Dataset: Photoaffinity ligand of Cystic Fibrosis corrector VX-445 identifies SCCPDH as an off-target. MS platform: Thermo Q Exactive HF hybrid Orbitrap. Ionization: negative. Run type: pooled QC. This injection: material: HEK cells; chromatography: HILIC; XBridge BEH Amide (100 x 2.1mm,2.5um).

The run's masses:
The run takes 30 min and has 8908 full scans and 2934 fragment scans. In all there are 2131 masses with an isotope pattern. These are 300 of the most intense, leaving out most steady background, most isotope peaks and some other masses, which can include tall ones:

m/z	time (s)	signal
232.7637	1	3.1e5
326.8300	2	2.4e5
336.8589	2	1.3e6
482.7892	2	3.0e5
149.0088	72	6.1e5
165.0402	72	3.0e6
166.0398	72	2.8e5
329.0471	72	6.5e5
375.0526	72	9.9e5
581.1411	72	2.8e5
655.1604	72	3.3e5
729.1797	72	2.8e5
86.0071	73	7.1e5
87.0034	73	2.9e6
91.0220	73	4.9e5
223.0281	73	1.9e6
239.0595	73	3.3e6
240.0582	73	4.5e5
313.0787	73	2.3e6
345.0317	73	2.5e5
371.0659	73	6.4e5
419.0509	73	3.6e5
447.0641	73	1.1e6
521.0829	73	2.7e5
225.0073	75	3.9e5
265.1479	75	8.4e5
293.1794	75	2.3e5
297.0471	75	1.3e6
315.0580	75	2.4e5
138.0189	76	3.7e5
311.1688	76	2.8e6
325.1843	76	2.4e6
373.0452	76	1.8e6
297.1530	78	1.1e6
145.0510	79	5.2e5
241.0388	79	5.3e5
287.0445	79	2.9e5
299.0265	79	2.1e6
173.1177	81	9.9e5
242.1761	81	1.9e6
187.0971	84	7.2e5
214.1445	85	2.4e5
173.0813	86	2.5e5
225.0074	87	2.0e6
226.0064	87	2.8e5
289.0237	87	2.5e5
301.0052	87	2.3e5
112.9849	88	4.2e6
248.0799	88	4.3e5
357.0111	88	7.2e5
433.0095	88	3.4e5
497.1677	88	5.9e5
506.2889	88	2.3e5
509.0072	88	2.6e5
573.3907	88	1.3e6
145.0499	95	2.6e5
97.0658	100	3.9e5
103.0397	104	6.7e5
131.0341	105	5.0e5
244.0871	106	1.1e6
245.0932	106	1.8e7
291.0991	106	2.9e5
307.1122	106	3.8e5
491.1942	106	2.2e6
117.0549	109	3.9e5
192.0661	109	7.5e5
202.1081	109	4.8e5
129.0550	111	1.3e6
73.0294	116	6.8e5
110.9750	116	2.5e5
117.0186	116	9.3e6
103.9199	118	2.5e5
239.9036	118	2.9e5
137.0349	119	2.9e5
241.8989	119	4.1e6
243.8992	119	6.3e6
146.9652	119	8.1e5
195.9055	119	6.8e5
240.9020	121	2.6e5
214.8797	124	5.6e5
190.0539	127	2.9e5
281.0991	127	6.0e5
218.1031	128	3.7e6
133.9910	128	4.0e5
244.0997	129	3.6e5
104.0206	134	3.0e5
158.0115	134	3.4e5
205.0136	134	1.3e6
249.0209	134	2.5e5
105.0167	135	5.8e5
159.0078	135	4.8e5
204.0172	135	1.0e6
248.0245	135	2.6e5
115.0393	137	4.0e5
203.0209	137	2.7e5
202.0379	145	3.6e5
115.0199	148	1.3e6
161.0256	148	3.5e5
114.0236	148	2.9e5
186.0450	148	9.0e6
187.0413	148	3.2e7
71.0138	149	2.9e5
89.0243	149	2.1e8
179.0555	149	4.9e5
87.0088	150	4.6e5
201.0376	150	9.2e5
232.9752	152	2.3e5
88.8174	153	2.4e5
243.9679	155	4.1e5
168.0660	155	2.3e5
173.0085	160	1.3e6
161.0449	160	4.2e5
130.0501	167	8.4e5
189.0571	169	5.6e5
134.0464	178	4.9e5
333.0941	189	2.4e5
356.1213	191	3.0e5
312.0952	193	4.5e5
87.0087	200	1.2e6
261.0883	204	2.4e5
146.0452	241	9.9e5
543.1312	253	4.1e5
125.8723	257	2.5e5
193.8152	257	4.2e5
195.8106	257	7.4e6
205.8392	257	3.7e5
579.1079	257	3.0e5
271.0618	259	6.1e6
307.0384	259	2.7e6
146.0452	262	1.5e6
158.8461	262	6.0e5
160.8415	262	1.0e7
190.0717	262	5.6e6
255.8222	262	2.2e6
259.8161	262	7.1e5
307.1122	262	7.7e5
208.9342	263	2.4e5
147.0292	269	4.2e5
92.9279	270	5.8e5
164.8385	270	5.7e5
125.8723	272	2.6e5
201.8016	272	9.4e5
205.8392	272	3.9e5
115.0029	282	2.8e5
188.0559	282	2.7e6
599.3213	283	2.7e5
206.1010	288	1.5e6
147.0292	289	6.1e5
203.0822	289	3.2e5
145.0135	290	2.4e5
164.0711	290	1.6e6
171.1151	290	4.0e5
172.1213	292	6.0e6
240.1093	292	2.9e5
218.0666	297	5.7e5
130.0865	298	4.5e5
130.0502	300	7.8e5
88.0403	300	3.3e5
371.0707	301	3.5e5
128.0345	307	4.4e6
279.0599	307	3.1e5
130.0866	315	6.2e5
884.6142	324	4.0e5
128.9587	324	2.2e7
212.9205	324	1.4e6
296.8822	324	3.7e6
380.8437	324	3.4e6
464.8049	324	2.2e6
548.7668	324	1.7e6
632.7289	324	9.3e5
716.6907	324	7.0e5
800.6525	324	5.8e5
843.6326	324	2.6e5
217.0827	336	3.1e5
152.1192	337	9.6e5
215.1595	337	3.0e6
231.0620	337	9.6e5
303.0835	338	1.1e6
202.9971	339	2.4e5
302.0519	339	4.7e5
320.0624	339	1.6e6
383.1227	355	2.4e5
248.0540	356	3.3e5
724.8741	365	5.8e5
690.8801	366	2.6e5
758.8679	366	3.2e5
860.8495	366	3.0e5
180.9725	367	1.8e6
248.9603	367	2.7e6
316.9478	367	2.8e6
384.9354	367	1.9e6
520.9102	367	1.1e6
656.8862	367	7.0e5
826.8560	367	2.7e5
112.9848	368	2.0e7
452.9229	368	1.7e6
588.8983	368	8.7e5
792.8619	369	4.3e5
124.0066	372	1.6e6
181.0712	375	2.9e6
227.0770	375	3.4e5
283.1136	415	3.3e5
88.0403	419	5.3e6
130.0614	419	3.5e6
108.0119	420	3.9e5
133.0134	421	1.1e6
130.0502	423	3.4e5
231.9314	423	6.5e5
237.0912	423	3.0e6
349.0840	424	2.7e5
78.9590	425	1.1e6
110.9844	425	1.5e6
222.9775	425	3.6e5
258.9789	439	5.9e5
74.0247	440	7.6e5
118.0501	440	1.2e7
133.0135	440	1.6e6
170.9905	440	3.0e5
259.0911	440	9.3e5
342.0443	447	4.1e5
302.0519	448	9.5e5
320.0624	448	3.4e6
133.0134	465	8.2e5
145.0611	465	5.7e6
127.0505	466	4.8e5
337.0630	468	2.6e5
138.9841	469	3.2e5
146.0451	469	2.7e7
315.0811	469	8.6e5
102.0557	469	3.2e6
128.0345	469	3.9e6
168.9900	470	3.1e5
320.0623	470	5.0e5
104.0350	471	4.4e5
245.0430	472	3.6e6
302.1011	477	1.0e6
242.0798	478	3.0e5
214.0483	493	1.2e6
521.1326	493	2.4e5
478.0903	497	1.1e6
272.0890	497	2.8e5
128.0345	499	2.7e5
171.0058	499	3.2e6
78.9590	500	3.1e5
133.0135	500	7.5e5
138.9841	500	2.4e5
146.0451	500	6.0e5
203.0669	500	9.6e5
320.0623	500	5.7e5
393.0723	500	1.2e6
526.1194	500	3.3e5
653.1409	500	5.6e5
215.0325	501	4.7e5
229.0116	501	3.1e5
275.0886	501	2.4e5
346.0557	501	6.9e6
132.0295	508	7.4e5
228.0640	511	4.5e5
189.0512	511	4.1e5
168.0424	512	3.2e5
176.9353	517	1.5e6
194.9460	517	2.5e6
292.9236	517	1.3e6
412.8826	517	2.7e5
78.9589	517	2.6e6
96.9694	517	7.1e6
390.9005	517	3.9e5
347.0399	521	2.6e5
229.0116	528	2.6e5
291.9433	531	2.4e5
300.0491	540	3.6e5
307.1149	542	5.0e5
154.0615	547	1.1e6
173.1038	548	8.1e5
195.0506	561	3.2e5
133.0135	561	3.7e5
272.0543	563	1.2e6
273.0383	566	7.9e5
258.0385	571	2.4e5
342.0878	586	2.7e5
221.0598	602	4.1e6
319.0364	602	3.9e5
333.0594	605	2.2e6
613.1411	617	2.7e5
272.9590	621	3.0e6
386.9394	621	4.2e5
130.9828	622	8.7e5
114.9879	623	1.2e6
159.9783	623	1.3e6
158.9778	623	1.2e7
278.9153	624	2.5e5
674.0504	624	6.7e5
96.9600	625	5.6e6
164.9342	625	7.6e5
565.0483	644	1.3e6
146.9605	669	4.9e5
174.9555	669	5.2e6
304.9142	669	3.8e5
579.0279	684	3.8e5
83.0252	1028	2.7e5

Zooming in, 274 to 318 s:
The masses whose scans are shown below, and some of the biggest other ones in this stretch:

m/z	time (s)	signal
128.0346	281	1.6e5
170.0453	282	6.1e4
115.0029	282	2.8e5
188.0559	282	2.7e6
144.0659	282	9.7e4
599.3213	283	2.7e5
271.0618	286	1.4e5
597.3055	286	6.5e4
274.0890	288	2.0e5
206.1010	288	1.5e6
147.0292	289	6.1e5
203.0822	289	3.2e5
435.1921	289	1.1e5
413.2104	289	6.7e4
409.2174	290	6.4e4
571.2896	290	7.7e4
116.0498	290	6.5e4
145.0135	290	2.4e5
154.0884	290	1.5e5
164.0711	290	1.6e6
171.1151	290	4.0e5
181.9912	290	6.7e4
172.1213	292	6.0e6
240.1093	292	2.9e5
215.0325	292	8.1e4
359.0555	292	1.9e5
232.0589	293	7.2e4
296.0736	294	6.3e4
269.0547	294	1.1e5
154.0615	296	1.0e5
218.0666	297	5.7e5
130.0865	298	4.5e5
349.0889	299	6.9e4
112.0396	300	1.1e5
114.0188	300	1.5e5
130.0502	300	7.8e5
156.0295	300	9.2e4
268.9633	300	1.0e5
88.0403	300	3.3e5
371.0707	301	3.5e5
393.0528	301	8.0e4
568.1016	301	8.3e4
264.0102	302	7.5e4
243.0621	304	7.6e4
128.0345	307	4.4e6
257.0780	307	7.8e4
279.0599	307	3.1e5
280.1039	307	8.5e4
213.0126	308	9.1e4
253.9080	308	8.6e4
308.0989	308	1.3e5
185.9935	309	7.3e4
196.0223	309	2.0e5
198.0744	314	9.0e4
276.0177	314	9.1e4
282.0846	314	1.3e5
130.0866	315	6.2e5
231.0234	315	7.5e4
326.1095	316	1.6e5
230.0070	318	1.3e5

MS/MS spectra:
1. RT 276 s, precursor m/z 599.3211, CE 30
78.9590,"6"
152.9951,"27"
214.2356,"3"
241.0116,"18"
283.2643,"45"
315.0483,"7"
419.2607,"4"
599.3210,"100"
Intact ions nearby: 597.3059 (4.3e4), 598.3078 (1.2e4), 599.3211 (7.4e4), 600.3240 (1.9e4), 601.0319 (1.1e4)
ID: LPI 18:0, C27H53O12P, [M-H]-; lysophosphatidylinositol by its class-specific fragments.
Assigned peaks:
- 599.3210 precursor
- 419.2607 C21H39O8- loss of C6H13O4P
- 283.2643 C18H35O2-
- 152.9951 C3H6O5P-
- 78.9590 O3P-

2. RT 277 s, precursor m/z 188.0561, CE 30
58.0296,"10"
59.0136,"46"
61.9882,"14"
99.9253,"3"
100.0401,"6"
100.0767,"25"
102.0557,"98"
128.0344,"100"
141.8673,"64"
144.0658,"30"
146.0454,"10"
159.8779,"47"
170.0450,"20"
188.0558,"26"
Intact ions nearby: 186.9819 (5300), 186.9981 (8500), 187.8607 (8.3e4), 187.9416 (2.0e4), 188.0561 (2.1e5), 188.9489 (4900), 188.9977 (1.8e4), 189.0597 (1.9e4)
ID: Composition C7H10NO5-; not identified further.
Assigned peaks:
- 188.0558 precursor
- 170.0450 C7H8NO4- loss of H2O
- 146.0454 C5H8NO4- loss of C2H2O
- 144.0658 C6H10NO3- loss of CO2
- 128.0344 C5H6NO3- loss of C2H4O2
- 102.0557 C4H8NO2- loss of C3H2O3
- 100.0767 C5H10NO- loss of C2O4
- 100.0401 C4H6NO2- loss of C3H4O3
- 59.0136 C2H3O2- loss of C5H7NO3
- 58.0296 C2H4NO- loss of C5H6O4

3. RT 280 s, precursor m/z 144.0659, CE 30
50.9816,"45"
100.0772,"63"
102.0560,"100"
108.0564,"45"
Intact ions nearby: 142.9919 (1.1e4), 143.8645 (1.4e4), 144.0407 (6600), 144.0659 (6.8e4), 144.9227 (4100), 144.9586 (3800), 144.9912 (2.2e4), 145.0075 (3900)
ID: Composition C6H10NO3-; not identified further. May be an in-source fragment.
Assigned peaks:
- 102.0560 C4H8NO2- loss of C2H2O
- 100.0772 C5H10NO- loss of CO2

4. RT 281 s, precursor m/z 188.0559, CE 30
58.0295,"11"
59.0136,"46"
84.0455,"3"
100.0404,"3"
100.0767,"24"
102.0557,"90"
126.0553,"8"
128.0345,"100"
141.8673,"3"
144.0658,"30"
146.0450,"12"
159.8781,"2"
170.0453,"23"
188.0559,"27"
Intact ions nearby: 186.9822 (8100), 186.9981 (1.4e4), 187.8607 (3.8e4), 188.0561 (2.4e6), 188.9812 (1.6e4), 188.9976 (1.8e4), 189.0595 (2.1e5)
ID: C7H11NO5, seen as [M-H]-. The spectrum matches N-acetyl-dl-glutamic acid, CC(=O)NC(CCC(=O)O)C(=O)O (MSI level 2).
Assigned peaks:
- 188.0559 precursor
- 170.0453 C7H8NO4- loss of H2O
- 146.0450 C5H8NO4- loss of C2H2O
- 144.0658 C6H10NO3- loss of CO2
- 128.0345 C5H6NO3- (*CC(NC(C)=O)C(=O)O)
- 126.0553 C6H8NO2- loss of CH2O3
- 102.0557 C4H8NO2- loss of C3H2O3
- 100.0767 C5H10NO- loss of C2O4
- 100.0404 C4H6NO2- loss of C3H4O3
- 84.0455 C4H6NO- loss of C3H4O4
- 59.0136 C2H3O2- acetate or sugar cross-ring ion
- 58.0295 C2H4NO- loss of C5H6O4

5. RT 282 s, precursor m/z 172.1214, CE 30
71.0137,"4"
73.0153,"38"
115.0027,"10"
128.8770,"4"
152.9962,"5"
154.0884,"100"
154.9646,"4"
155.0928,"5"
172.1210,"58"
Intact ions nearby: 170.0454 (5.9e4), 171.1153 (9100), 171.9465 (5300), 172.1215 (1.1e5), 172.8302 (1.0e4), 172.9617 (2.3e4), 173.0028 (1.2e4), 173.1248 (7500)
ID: No confident formula. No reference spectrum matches.

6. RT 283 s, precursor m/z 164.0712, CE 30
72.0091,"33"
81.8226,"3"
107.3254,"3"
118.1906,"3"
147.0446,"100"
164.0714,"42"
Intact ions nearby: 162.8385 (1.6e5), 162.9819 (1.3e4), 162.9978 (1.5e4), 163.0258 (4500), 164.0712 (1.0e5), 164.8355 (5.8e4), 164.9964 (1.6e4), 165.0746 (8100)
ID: C9H11NO2, seen as [M-H]-; assigned to Phenylalanine, NC(Cc1ccccc1)C(=O)O. Class: Carboxylic acids and derivatives.
Candidates for C9H11NO2 [M-H]-, with the chance of each:
- Phenylalanine, NC(Cc1ccccc1)C(=O)O, p=0.97
- none of these, p=0.03
Assigned peaks:
- 164.0714 precursor
- 147.0446 C9H7O2- loss of NH3
- 72.0091 C2H2NO2- loss of C7H8

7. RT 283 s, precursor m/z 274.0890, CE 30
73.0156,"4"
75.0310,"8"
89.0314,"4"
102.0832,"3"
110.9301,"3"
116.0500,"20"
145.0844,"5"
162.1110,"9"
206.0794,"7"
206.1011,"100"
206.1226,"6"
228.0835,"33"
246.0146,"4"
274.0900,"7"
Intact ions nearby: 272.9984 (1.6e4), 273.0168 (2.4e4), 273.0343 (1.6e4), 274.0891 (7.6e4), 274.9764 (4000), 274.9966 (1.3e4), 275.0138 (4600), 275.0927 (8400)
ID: Neutral losses: CH2O2 to 228.0835. Formula candidates: C15H16NO2S- 0.27. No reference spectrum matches.

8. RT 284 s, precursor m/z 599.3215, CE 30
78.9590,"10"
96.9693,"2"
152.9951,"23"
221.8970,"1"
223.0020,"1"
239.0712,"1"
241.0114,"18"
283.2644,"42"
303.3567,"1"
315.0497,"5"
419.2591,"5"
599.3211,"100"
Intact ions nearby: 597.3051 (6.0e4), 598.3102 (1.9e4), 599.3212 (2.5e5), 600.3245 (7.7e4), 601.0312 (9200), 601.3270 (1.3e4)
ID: Fragments are those of a lysophosphatidylinositol. Mass fits LPI 18:0, C27H53O12P, as [M-H]-.
Assigned peaks:
- 599.3211 precursor
- 419.2591 C21H40O6P- loss of C6H12O6
- 283.2644 C18H35O2-
- 152.9951 C3H6O5P-
- 96.9693 H2O4P-
- 78.9590 O3P-

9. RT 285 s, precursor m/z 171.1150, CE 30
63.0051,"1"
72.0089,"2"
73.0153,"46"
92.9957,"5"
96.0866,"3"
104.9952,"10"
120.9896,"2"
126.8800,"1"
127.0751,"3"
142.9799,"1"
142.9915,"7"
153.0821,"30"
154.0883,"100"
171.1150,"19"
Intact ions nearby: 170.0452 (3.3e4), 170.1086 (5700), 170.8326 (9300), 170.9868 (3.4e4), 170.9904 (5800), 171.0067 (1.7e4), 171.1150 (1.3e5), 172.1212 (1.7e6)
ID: Neutral losses: NH3 to 154.0883. No confident formula. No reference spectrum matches.

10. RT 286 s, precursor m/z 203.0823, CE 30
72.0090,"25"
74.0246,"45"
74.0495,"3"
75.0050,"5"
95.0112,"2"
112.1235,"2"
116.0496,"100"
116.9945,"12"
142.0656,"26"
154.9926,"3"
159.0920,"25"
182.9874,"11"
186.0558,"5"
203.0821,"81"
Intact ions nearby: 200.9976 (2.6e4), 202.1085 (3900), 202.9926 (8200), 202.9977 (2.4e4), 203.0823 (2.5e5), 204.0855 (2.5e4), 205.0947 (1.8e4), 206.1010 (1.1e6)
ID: [M-H]- of Tryptophan (C11H12N2O2); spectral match. NC(Cc1c[nH]c2ccccc12)C(=O)O.
Assigned peaks:
- 203.0821 precursor
- 186.0558 C11H8NO2- loss of NH3
- 159.0920 C10H11N2- loss of CO2
- 142.0656 C10H8N- loss of CH3NO2
- 116.0496 C8H6N- (*c1c[nH]c2ccccc12)
- 74.0246 C2H4NO2- glycinate
- 72.0090 C2H2NO2- loss of C9H9N

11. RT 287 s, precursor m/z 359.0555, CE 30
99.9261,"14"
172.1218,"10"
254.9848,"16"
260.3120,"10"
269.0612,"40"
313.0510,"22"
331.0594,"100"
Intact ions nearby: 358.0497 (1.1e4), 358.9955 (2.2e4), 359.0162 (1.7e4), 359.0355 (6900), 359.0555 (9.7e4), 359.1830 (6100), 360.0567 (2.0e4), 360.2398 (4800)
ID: Neutral losses: CO to 331.0594, CH2O2 to 313.0510. Formula candidates: C13H15N2O8S- 0.76; C15H17Cl2N2O4- 0.11. If C13H15N2O8S-: assigned ions: 331.0594 C12H15N2O7S-, 313.0510 C12H13N2O6S-, 269.0612 C11H13N2O4S-. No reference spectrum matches.

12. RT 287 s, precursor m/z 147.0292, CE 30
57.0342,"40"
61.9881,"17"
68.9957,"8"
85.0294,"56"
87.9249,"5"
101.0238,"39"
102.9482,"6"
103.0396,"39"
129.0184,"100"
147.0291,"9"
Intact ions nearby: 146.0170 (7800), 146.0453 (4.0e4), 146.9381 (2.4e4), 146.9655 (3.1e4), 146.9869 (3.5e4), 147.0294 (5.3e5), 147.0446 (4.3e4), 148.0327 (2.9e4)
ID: Composition C5H7O5-; not identified further. Class: Hydroxy acids and derivatives.
Assigned peaks:
- 147.0291 precursor
- 129.0184 C5H5O4- loss of H2O
- 103.0396 C4H7O3- loss of CO2
- 101.0238 C4H5O3- loss of CH2O2
- 85.0294 C4H5O2- loss of CH2O3
- 57.0342 C3H5O- loss of C2H2O4

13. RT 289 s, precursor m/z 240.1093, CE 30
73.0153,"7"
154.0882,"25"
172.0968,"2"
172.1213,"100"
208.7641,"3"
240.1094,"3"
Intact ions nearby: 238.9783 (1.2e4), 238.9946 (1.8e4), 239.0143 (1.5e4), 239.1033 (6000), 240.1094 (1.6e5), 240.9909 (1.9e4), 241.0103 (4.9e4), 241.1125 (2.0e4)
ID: No confident formula. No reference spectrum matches.

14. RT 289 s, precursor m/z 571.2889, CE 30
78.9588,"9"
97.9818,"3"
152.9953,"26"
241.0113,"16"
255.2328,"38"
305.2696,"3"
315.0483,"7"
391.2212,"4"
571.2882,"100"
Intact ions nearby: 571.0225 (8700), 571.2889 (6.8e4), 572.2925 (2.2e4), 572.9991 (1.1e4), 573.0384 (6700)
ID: Fragments are those of a lysophosphatidylinositol. Mass fits LPI 16:0, C25H49O12P, as [M-H]-.
Assigned peaks:
- 571.2882 precursor
- 391.2212 C19H36O6P- loss of C6H12O6
- 315.0483 C9H16O10P-
- 305.2696 C17H37O4-
- 255.2328 C16H31O2-
- 152.9953 C3H6O5P-
- 78.9588 O3P-

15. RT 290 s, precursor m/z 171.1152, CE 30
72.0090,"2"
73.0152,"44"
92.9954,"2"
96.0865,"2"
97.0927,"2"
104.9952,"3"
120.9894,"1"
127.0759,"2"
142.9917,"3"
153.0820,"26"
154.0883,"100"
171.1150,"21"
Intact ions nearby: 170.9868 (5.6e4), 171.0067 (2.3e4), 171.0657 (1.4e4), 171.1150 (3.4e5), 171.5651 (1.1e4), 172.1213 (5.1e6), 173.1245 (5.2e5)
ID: Neutral losses: NH3 to 154.0883. No confident formula. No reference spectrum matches.

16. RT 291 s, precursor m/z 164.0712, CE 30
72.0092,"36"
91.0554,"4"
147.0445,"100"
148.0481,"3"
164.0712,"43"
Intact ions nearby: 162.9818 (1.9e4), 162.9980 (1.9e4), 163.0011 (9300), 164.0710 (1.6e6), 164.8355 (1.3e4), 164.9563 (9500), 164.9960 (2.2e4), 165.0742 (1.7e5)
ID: C9H11NO2, seen as [M-H]-; assigned to Phenylalanine, NC(Cc1ccccc1)C(=O)O. Class: Carboxylic acids and derivatives.
Candidates for C9H11NO2 [M-H]-, with the chance of each:
- Phenylalanine, NC(Cc1ccccc1)C(=O)O, p=0.97
- none of these, p=0.03
Assigned peaks:
- 164.0712 precursor
- 147.0445 C9H7O2- loss of NH3
- 72.0092 C2H2NO2- loss of C7H8

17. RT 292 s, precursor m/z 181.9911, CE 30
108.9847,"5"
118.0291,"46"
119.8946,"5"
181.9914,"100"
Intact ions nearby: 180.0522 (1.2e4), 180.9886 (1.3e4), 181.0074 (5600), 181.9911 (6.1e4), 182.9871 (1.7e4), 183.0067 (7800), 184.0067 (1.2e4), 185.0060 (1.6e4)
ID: Likely formula C7H5NO3S ([M-H]-, ion C7H4NO3S-).
Candidates for C7H5NO3S [M-H]-, with the chance of each:
- Saccharin, O=C1NS(=O)(=O)c2ccccc21, p=0.27
- none of these, p=0.73
Assigned peaks:
- 181.9914 precursor
- 118.0291 C7H4NO- loss of O2S

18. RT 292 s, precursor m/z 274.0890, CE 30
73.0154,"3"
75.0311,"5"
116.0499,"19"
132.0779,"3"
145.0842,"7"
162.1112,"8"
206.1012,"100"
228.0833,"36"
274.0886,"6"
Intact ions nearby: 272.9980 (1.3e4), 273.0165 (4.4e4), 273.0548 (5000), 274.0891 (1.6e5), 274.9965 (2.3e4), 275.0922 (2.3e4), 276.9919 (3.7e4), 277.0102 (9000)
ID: Neutral losses: CH2O2 to 228.0833. Formula candidates: C15H16NO2S- 0.24. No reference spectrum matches.

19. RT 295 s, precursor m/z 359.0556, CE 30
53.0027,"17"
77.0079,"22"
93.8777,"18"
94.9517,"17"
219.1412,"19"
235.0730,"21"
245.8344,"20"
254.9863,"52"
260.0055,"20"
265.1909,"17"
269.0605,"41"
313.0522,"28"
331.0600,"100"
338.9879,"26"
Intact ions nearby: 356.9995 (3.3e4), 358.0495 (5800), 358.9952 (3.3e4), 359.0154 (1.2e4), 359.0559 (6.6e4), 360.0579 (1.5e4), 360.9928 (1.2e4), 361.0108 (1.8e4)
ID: Neutral losses: CO to 331.0600. Formula candidates: C13H15N2O8S- 0.67. If C13H15N2O8S-: assigned ions: 331.0600 C12H15N2O7S-, 313.0522 C12H13N2O6S-, 269.0605 C11H13N2O4S-, 77.0079 C2H5OS-, 53.0027 C3HO-. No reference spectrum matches.

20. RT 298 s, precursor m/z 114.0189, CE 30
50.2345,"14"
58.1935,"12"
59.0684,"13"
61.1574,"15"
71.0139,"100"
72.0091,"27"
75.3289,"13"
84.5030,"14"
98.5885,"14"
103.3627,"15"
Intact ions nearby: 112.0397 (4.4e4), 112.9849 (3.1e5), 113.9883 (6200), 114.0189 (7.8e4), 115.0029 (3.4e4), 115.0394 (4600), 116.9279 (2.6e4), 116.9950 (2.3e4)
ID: Likely formula C4H5NO3 ([M-H]-, ion C4H4NO3-).
Candidates for C4H5NO3 [M-H]-, with the chance of each:
- 4-oxoazetidine-2-carboxylic acid, O=C1CC(C(=O)O)N1, p=0.45
- 1H-pyrrole-2,3,5-triol, Oc1cc(O)c(O)[nH]1, p=0.12
- none of these, p=0.43
Assigned peaks:
- 72.0091 C2H2NO2- loss of C2H2O
- 71.0139 C3H3O2- loss of HNCO

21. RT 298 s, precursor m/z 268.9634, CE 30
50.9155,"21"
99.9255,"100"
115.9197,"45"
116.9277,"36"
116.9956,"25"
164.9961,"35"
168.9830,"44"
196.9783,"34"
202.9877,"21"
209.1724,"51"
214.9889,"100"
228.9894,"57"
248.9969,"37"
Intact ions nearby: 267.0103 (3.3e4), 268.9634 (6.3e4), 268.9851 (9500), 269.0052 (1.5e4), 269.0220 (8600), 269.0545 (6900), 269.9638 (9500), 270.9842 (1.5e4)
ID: Reads as inorganic or metal-containing ion. A better scan would help confirm this.

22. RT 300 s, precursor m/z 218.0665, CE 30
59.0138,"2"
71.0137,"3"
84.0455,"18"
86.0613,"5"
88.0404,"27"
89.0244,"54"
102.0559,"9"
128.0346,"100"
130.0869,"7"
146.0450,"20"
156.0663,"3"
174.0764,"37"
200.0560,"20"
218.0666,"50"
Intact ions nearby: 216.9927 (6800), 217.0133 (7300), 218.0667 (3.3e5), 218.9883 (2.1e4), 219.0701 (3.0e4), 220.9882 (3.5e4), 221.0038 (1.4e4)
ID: Tentatively N-lactoylglutamic acid, CC(O)C(=O)NC(CCC(=O)O)C(=O)O (C8H13NO6, [M-H]-).
Candidates for C8H13NO6 [M-H]-, with the chance of each:
- N-lactoylglutamic acid, CC(O)C(=O)NC(CCC(=O)O)C(=O)O, p=0.54
- 2-[(2-methoxyacetyl)amino]pentanedioic acid, COCC(=O)NC(CCC(=O)O)C(=O)O, p=0.14
- none of these, p=0.32
Assigned peaks:
- 218.0666 precursor
- 200.0560 C8H10NO5- loss of H2O
- 174.0764 C7H12NO4- loss of CO2
- 146.0450 C5H8NO4- loss of C3H4O2
- 130.0869 C6H12NO2- loss of C2O4
- 128.0346 C5H6NO3- loss of C3H6O3
- 102.0559 C4H8NO2- loss of C4H4O4
- 89.0244 C3H5O3- loss of C5H7NO3
- 88.0404 C3H6NO2- loss of C5H6O4
- 86.0613 C4H8NO- loss of C4H4O5
- 84.0455 C4H6NO- loss of C4H6O5

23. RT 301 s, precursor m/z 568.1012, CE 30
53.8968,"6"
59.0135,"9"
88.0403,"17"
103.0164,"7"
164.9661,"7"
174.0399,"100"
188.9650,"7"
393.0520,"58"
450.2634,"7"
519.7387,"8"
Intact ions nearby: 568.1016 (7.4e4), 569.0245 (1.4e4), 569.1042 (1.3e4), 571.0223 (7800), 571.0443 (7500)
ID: No confident formula. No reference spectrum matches.

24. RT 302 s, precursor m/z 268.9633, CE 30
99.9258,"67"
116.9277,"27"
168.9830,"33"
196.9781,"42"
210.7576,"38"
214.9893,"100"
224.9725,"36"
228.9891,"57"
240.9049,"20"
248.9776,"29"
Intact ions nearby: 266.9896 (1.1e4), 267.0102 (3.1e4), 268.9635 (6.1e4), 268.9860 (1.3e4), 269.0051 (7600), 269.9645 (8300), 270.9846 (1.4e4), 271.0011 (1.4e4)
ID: Reads as inorganic or metal-containing ion. A better scan would help confirm this.

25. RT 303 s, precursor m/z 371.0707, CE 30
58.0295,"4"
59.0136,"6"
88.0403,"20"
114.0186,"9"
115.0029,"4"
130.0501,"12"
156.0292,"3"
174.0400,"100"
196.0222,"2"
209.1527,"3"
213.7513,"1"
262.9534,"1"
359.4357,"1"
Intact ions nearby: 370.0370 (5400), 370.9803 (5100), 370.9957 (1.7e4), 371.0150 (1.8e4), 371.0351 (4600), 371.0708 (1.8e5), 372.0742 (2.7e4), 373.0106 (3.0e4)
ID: Formula candidates: C18H15N2O5S- 0.35; C14H15N2O10- 0.20. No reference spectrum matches.

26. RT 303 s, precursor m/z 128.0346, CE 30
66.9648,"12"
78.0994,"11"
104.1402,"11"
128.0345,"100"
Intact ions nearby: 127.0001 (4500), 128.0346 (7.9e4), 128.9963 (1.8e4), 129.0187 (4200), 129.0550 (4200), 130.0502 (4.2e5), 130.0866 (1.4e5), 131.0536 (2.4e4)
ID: Best ion formula, uncertain: C5H6NO3-.

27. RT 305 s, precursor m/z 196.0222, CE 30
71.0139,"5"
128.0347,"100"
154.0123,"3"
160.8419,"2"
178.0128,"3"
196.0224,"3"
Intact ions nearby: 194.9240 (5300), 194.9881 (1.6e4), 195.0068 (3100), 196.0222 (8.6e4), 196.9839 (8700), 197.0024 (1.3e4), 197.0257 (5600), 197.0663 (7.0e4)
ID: Best ion formula, uncertain: C6H7NNaO5-. Another ion of the same compound would help confirm this.
Assigned peaks:
- 196.0224 precursor
- 128.0347 C5H6NO3- loss of CHNaO2
- 71.0139 C3H3O2- loss of C3H4NNaO3

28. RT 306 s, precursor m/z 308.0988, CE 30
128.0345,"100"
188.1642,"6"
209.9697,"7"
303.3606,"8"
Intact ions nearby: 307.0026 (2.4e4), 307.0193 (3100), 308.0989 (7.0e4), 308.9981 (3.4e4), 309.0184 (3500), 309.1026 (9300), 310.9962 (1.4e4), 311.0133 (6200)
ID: Best ion formula, uncertain: C11H18NO9-.
Candidates for C11H19NO9 [M-H]-, with the chance of each:
- NC(CCC(=O)OC1OC(CO)C(O)C(O)C1O)C(=O)O, p=0.36
- none of these, p=0.64
Assigned peaks:
- 128.0345 C5H6NO3- loss of C6H12O6

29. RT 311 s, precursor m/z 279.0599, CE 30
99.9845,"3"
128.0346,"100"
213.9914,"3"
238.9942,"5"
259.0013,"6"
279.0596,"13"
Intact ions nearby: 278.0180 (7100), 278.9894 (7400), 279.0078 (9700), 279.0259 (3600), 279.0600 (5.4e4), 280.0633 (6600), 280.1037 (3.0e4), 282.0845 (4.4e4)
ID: Formula candidates: C10H13F2N2O3S- 0.13; C12H11N2O6- 0.08. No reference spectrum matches.

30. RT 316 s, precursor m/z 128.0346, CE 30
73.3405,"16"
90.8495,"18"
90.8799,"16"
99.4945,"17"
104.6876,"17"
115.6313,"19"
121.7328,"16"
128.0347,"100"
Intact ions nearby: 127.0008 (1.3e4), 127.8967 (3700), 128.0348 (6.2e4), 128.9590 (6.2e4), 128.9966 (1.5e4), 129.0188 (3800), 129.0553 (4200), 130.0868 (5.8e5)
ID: Composition C5H6NO3-; not identified further. A better scan would help confirm this. Much of the strong signal is not assigned to this ion.

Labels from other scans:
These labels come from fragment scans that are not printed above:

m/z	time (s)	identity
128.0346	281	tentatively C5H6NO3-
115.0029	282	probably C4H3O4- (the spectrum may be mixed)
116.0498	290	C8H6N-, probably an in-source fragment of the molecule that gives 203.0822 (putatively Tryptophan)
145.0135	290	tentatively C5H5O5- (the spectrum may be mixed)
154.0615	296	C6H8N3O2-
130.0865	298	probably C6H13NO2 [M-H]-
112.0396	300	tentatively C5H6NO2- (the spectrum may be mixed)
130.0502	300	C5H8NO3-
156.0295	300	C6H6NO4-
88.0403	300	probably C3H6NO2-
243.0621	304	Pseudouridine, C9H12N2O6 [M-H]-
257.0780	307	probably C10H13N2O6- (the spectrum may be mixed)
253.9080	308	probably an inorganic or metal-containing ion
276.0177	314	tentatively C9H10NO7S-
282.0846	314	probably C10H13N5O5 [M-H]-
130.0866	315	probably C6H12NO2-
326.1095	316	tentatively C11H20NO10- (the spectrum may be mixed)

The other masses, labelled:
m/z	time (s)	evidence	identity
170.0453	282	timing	probably [M-H-H2O]- of the molecule that gives 188.0559 (putatively N-acetyl-dl-glutamic acid)
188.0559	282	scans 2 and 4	putatively N-acetyl-dl-glutamic acid, C7H11NO5 [M-H]-
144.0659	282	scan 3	C6H10NO3-
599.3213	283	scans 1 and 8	LPI 18:0, C27H53O12P [M-H]-
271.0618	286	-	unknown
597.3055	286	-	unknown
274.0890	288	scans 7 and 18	unknown
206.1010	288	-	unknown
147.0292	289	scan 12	C5H7O5-
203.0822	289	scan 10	putatively Tryptophan, C11H12N2O2 [M-H]-
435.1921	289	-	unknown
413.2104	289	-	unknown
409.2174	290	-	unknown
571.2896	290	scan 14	LPI 16:0, C25H49O12P [M-H]-
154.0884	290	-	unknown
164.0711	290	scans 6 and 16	Phenylalanine, C9H11NO2 [M-H]-
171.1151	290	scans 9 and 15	unknown
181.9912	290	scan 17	probably C7H5NO3S [M-H]-
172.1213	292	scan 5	unknown
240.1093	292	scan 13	unknown
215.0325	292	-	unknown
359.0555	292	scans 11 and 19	unknown
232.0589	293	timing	probably [M-H+HCOONa]- of the molecule that gives 164.0711 (Phenylalanine)
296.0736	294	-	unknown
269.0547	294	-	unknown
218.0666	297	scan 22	tentatively N-lactoylglutamic acid, C8H13NO6 [M-H]-
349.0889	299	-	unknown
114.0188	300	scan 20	probably C4H5NO3 [M-H]-
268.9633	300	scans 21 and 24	probably an inorganic or metal-containing ion
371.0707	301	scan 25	unknown
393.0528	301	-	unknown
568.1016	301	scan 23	unknown
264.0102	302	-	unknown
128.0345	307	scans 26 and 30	tentatively C5H6NO3-
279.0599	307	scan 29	unknown
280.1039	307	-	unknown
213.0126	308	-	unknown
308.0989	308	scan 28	tentatively C11H18NO9-
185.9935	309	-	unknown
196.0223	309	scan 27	tentatively C6H7NNaO5-
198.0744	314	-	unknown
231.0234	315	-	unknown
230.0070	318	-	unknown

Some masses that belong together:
- At 282 s, 2 masses probably come from one molecule, putatively N-acetyl-dl-glutamic acid (C7H11NO5): 188.0559 [M-H]- and 170.0453 [M-H-H2O]-.
- At 289 s, 2 masses probably come from one molecule, putatively Tryptophan (C11H12N2O2): 203.0822 [M-H]- and 116.0498 fragment.
- At 290 s, 2 masses probably come from one molecule, Phenylalanine (C9H11NO2): 164.0711 [M-H]- and 232.0589 [M-H+HCOONa]-.